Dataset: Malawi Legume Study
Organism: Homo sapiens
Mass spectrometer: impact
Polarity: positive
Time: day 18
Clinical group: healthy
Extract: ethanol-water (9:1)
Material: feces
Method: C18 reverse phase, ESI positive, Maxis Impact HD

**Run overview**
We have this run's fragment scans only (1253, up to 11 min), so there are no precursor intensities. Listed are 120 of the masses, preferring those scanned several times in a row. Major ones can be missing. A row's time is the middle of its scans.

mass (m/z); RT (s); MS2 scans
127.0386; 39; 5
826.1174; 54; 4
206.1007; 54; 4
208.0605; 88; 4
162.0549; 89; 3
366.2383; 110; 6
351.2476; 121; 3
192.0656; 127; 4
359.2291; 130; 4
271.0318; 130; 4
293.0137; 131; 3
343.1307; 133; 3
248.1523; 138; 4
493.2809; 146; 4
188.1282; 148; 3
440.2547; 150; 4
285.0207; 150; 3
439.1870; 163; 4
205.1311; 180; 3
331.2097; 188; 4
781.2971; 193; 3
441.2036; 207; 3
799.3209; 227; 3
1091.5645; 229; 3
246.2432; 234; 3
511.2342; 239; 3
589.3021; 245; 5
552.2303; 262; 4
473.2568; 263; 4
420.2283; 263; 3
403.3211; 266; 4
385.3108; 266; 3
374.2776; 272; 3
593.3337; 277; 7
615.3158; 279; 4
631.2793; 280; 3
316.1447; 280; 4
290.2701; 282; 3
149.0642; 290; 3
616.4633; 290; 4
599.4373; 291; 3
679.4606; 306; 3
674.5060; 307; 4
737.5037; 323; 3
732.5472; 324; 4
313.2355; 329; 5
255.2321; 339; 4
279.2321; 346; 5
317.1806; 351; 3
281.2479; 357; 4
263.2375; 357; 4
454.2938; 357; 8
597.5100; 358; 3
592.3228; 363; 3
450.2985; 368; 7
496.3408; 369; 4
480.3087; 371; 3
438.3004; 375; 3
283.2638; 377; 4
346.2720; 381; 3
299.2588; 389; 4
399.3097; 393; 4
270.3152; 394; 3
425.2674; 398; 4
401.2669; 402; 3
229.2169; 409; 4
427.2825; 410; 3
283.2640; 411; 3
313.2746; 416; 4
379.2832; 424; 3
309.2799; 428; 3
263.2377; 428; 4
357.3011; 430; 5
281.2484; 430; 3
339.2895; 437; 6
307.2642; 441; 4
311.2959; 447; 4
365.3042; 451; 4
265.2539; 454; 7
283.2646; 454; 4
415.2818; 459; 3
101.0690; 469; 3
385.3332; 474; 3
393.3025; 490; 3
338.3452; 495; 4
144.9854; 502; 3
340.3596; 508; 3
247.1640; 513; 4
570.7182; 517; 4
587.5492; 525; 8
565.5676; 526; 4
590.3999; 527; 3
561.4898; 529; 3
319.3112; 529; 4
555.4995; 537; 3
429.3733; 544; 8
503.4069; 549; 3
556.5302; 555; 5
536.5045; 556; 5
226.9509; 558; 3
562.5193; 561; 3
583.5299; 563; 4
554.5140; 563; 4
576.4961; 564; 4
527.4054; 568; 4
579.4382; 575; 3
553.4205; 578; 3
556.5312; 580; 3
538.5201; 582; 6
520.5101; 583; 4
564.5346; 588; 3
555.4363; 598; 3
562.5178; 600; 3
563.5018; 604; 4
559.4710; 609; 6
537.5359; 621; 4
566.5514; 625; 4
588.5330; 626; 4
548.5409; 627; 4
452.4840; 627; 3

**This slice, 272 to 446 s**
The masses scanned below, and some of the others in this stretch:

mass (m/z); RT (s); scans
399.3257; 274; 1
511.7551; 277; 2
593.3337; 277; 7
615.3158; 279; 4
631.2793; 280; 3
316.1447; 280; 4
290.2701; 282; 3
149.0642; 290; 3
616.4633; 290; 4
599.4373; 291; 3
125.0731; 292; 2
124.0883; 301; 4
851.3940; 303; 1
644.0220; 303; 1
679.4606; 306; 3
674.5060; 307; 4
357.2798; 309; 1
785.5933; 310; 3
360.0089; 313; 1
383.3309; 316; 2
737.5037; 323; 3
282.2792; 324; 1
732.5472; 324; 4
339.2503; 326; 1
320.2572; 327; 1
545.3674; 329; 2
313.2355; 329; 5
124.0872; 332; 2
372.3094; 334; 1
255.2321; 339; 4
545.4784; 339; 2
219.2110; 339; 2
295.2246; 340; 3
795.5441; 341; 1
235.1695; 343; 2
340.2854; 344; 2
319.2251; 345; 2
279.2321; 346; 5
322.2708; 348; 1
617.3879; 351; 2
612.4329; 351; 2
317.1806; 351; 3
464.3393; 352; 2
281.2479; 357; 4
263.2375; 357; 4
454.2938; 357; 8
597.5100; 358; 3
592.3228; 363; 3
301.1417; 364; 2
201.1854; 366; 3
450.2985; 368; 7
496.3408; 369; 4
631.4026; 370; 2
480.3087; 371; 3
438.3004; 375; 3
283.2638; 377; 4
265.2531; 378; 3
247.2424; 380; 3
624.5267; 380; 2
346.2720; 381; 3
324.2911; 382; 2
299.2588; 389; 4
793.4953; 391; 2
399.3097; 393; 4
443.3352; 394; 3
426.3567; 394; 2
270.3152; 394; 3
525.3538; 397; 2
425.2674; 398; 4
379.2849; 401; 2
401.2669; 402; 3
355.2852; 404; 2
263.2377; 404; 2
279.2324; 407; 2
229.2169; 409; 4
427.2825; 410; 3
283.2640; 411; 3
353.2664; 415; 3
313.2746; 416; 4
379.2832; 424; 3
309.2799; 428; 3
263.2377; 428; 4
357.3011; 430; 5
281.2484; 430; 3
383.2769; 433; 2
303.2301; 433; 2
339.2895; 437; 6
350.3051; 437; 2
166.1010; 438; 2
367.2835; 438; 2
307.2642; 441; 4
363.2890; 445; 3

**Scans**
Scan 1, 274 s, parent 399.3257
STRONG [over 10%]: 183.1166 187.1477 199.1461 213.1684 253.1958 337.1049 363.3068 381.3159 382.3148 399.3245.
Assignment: Composition C27H43O2+; not identified further.

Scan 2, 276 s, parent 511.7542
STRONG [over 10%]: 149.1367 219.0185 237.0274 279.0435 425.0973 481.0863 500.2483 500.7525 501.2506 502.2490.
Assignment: No confident formula. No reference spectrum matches.

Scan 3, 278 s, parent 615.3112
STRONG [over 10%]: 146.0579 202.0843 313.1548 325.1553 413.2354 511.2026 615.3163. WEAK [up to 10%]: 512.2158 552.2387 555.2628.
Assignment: Tentative composition C33H44N4NaO6+. A better scan would help confirm this. (p = 0.62).
Ranked candidates for C33H44N4O6 [M+Na]+:
Urobilinogen, CCC1=C(C)C(Cc2[nH]c(Cc3[nH]c(CC4NC(=O)C(C)=C4CC)c(C)c3CCC(=O)O)c(CCC(=O)O)c2C)NC1=O 0.25
something else 0.75
Peak formulas, by exact mass:
615.3163 C33H44N4NaO6+ precursor
555.2628 C32H38NNaO6+•
512.2158 C28H31N3NaO5+
202.0843 C10H13NNaO2+
146.0579 C7H9NNaO+

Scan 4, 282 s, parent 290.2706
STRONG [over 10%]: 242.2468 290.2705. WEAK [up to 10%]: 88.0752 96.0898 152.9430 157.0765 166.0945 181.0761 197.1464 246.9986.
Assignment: Tentative composition C16H36NO3+. A better scan would help confirm this.

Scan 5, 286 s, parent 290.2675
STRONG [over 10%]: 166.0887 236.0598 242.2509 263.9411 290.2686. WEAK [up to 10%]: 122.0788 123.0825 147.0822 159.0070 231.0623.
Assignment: Tentative composition C16H36NO3+. A better scan would help confirm this.

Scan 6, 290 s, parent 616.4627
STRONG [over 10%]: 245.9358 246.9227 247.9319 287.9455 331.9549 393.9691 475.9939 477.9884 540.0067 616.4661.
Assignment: Tentative composition C30H66NO11+. Much of the strong signal is not assigned to this ion.

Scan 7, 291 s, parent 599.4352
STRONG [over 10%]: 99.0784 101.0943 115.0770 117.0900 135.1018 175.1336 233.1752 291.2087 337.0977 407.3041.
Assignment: Composition C30H63O11+; not identified further. A better scan would help confirm this.

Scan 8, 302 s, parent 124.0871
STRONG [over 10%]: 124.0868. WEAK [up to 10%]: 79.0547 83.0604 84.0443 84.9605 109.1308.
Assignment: Composition C6H10N3+; not identified further.

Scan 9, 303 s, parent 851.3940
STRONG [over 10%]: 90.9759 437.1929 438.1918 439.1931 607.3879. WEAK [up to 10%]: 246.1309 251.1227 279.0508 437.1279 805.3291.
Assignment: Tentative composition C48H60NaO12+. A better scan would help confirm this. (p = 0.87).
Peak formulas, by exact mass:
438.1918 C22H30O9+•
279.0508 C13H11O7+

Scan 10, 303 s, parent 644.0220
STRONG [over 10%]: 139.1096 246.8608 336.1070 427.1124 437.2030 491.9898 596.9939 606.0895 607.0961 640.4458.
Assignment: No confident formula. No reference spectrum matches.

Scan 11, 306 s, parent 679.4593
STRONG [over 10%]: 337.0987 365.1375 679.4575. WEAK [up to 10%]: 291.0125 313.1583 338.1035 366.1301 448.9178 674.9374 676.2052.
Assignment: Tentative composition C33H68NaO12+. Another ion of the same compound would help confirm this.

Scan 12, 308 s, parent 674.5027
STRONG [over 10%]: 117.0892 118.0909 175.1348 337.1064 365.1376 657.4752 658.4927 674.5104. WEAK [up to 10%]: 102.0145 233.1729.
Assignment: Tentative composition C33H72NO12+. A better scan would help confirm this.

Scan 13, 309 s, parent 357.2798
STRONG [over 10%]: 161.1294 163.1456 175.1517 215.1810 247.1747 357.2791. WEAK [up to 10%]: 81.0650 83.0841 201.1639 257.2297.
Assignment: Tentative composition C24H37O2+. May be an in-source fragment.

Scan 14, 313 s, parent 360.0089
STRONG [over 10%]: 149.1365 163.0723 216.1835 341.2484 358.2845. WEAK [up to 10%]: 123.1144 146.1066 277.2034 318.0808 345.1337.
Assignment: Tentative composition C13H11N3NaO4S2+. A better scan would help confirm this. Much of the strong signal is not assigned to this ion.

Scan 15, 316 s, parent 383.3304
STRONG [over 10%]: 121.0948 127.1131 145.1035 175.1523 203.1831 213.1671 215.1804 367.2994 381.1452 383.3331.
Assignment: Tentative composition C27H43O+.

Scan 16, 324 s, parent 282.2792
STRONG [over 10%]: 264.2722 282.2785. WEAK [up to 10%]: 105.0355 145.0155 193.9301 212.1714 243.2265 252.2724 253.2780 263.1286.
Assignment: Tentative composition C18H36NO+.

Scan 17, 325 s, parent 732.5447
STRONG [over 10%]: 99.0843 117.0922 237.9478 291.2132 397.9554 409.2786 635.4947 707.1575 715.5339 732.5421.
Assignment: Tentative composition C36H78NO13+. A better scan would help confirm this.

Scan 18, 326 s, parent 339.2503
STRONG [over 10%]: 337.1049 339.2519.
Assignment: Tentative composition C18H36NaO4+. A better scan would help confirm this. Much of the strong signal is not assigned to this ion.

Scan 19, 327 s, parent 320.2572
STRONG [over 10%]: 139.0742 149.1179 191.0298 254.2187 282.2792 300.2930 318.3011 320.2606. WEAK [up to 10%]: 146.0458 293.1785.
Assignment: Fragments with one fitting formula: 149.1179 C7H17O3+. No confident formula. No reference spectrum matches.

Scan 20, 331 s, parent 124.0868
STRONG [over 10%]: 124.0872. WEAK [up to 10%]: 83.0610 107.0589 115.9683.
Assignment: Tentative composition C6H10N3+. A better scan would help confirm this.

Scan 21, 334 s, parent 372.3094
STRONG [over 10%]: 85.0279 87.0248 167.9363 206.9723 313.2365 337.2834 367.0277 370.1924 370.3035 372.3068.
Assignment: Neutral losses: C3H9N to 313.2365. Fragments with one fitting formula: 85.0279 C4H5O2+. No confident formula. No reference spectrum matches.

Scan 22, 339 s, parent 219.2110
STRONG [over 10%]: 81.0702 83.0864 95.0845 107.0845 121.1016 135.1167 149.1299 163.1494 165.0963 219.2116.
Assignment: Composition C16H27+; not identified further.

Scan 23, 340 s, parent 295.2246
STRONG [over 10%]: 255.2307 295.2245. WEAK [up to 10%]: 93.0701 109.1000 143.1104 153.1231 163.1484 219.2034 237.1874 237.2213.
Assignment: [M+Na]+ of C16H32O3; a weak lead is 16-hydroxypalmitic acid, O=C(O)CCCCCCCCCCCCCCCO or something close to it. A better scan would help confirm this. (p = 0.52).
Peak formulas, by exact mass:
295.2245 C16H32NaO3+ precursor
255.2307 C16H31O2+ (loss of HNaO)
237.2213 C16H29O+
93.0701 C7H9+

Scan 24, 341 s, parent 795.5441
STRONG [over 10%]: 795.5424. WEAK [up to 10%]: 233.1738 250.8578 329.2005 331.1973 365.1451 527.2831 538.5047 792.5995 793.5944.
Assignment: Tentative composition C39H80NaO14+. Another ion of the same compound would help confirm this.

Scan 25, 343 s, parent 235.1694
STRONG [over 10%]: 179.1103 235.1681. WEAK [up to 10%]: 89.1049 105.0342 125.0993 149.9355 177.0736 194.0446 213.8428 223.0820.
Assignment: Composition C15H23O2+; not identified further. A better scan would help confirm this.

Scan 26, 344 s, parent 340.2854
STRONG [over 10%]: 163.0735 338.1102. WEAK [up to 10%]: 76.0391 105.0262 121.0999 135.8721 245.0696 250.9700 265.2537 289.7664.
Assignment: Tentative composition C20H38NO3+. Much of the strong signal is not assigned to this ion.

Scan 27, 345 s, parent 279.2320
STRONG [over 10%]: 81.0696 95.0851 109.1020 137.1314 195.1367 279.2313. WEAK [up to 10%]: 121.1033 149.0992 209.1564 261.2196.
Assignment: Composition C18H31O2+; not identified further. A better scan would help confirm this.

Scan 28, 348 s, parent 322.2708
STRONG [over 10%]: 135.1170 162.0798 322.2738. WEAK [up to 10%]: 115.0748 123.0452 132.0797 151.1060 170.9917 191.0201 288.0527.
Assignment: Tentative composition C18H37NNaO2+. Another ion of the same compound would help confirm this.

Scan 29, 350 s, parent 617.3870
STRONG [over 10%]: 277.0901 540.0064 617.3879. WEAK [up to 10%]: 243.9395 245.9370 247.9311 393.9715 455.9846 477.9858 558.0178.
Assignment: Tentative composition C30H58NaO11+. The call may need more than this one scan.

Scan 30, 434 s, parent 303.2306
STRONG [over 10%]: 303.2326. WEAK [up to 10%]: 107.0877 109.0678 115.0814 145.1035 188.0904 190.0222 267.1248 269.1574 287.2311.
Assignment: Tentative composition C20H31O2+. A better scan would help confirm this.

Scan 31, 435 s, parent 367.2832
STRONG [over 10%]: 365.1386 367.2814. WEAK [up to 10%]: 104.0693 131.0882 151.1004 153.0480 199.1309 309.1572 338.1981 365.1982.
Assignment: Composition C20H40NaO4+; not identified further. Another ion of the same compound would help confirm this. Much of the strong signal is not assigned to this ion.

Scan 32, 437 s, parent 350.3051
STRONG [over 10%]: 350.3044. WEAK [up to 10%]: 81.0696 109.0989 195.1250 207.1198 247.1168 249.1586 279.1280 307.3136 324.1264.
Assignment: Tentative composition C22H40NO2+. A better scan would help confirm this.

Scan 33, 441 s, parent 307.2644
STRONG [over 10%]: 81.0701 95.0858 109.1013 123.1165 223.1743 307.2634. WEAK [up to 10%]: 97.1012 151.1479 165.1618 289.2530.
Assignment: Likely formula C20H34O2 ([M+H]+, ion C20H35O2+). (p = 0.79).
Peak formulas, by exact mass:
307.2634 C20H35O2+ precursor
289.2530 C20H33O+ (loss of H2O)
151.1479 C11H19+
123.1165 C9H15+
109.1013 C8H13+
97.1012 C7H13+
95.0858 C7H11+
81.0701 C6H9+

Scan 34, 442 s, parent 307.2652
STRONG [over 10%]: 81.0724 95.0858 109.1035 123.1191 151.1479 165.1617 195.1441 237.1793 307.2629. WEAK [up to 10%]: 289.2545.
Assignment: Tentative composition C20H35O2+.

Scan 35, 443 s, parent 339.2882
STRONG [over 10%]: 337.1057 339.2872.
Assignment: Tentative composition C21H39O3+. A better scan would help confirm this. Much of the strong signal is not assigned to this ion.

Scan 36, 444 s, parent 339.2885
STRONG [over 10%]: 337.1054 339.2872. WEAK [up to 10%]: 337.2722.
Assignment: Tentative composition C21H39O3+. A better scan would help confirm this.

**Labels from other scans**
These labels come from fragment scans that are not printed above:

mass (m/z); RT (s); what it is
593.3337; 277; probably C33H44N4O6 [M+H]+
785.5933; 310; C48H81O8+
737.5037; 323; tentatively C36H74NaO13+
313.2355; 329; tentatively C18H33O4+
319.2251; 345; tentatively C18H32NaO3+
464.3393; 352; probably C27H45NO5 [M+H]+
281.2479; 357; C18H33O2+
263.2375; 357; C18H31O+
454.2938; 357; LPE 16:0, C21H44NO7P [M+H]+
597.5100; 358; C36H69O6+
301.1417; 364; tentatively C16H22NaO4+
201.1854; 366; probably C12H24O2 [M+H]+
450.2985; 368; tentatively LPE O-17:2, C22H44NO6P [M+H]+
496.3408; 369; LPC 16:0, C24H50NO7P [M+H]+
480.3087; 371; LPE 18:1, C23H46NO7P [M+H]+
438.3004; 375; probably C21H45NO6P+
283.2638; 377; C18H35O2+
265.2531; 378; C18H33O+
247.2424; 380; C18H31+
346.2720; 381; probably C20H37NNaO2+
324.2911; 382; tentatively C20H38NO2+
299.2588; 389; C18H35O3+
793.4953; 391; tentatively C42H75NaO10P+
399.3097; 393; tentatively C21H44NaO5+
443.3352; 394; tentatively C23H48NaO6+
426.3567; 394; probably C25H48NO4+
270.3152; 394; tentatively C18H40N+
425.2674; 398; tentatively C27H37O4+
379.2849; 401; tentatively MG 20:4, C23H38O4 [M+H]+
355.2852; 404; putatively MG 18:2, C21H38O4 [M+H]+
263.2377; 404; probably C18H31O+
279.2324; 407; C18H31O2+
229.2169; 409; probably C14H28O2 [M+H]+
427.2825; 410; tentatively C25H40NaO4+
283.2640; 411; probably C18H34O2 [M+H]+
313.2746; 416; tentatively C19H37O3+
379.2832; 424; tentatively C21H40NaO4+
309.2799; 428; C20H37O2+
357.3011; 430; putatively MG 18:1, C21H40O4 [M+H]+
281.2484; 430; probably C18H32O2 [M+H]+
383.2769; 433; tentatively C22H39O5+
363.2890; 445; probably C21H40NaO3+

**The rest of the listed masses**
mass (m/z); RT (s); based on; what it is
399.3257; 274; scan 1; probably C27H43O2+
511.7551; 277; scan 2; unassigned
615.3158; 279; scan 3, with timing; probably [M+Na]+ of the molecule that gives 593.3337 (C33H44N4O6)
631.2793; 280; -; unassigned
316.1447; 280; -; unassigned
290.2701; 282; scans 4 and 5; tentatively C16H36NO3+
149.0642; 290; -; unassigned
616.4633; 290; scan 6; tentatively C30H66NO11+ (the spectrum may be mixed)
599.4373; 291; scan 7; probably C30H63O11+
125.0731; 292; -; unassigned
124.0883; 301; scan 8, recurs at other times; probably C6H10N3+ (perhaps background, or a peak's tail)
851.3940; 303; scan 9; tentatively C48H60NaO12+
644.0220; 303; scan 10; unassigned
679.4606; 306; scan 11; tentatively C33H68NaO12+
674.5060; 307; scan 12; tentatively C33H72NO12+
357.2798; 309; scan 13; tentatively C24H37O2+
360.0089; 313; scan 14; tentatively C13H11N3NaO4S2+ (the spectrum may be mixed)
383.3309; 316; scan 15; tentatively C27H43O+
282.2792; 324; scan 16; tentatively C18H36NO+
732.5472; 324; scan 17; tentatively C36H78NO13+
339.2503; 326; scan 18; tentatively C18H36NaO4+ (the spectrum may be mixed)
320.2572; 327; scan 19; unassigned
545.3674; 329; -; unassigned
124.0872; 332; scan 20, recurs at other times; tentatively C6H10N3+ (perhaps background, or a peak's tail)
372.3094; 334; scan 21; unassigned
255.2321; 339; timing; probably [M+H-H2O]+ of the molecule that gives 295.2246 (tentatively 16-hydroxypalmitic acid or an isomer)
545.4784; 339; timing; probably [2M+H]+ of the molecule that gives 295.2246 (tentatively 16-hydroxypalmitic acid or an isomer)
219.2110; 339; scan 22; probably C16H27+
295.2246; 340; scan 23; tentatively 16-hydroxypalmitic acid or an isomer, C16H32O3 [M+Na]+
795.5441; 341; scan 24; tentatively C39H80NaO14+
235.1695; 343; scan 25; probably C15H23O2+
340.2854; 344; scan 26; tentatively C20H38NO3+ (the spectrum may be mixed)
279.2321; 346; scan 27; probably C18H31O2+
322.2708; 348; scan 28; tentatively C18H37NNaO2+
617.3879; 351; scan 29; tentatively C30H58NaO11+
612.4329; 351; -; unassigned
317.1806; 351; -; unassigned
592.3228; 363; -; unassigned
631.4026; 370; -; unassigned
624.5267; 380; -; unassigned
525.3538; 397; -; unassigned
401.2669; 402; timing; probably [M+Na]+ of the molecule that gives 379.2849 (tentatively MG 20:4)
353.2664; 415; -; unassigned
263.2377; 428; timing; probably [M+H-H2O]+ of the molecule that gives 281.2484 (C18H32O2)
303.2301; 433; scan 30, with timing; tentatively C20H31O2+, though it may just be [M+Na]+ of the molecule that gives 281.2484 (C18H32O2)
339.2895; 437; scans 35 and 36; tentatively C21H39O3+ (the spectrum may be mixed)
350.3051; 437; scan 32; tentatively C22H40NO2+
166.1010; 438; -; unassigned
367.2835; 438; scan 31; probably C20H40NaO4+ (the spectrum may be mixed)
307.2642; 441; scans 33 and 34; probably C20H34O2 [M+H]+

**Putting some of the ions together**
- At 277 s, 2 masses probably come from one molecule, C33H44N4O6: 593.3337 [M+H]+ and 615.3158 [M+Na]+.
- At 340 s, 3 masses probably come from one molecule, tentatively 16-hydroxypalmitic acid or an isomer (C16H32O3): 295.2246 [M+Na]+, 255.2321 [M+H-H2O]+ and 545.4784 [2M+H]+.
- At 401 s, 2 masses probably come from one molecule, tentatively MG 20:4 (C23H38O4): 379.2849 [M+H]+ and 401.2669 [M+Na]+.
- At 430 s, 2 masses probably come from one molecule, C18H32O2: 281.2484 [M+H]+ and 263.2377 [M+H-H2O]+.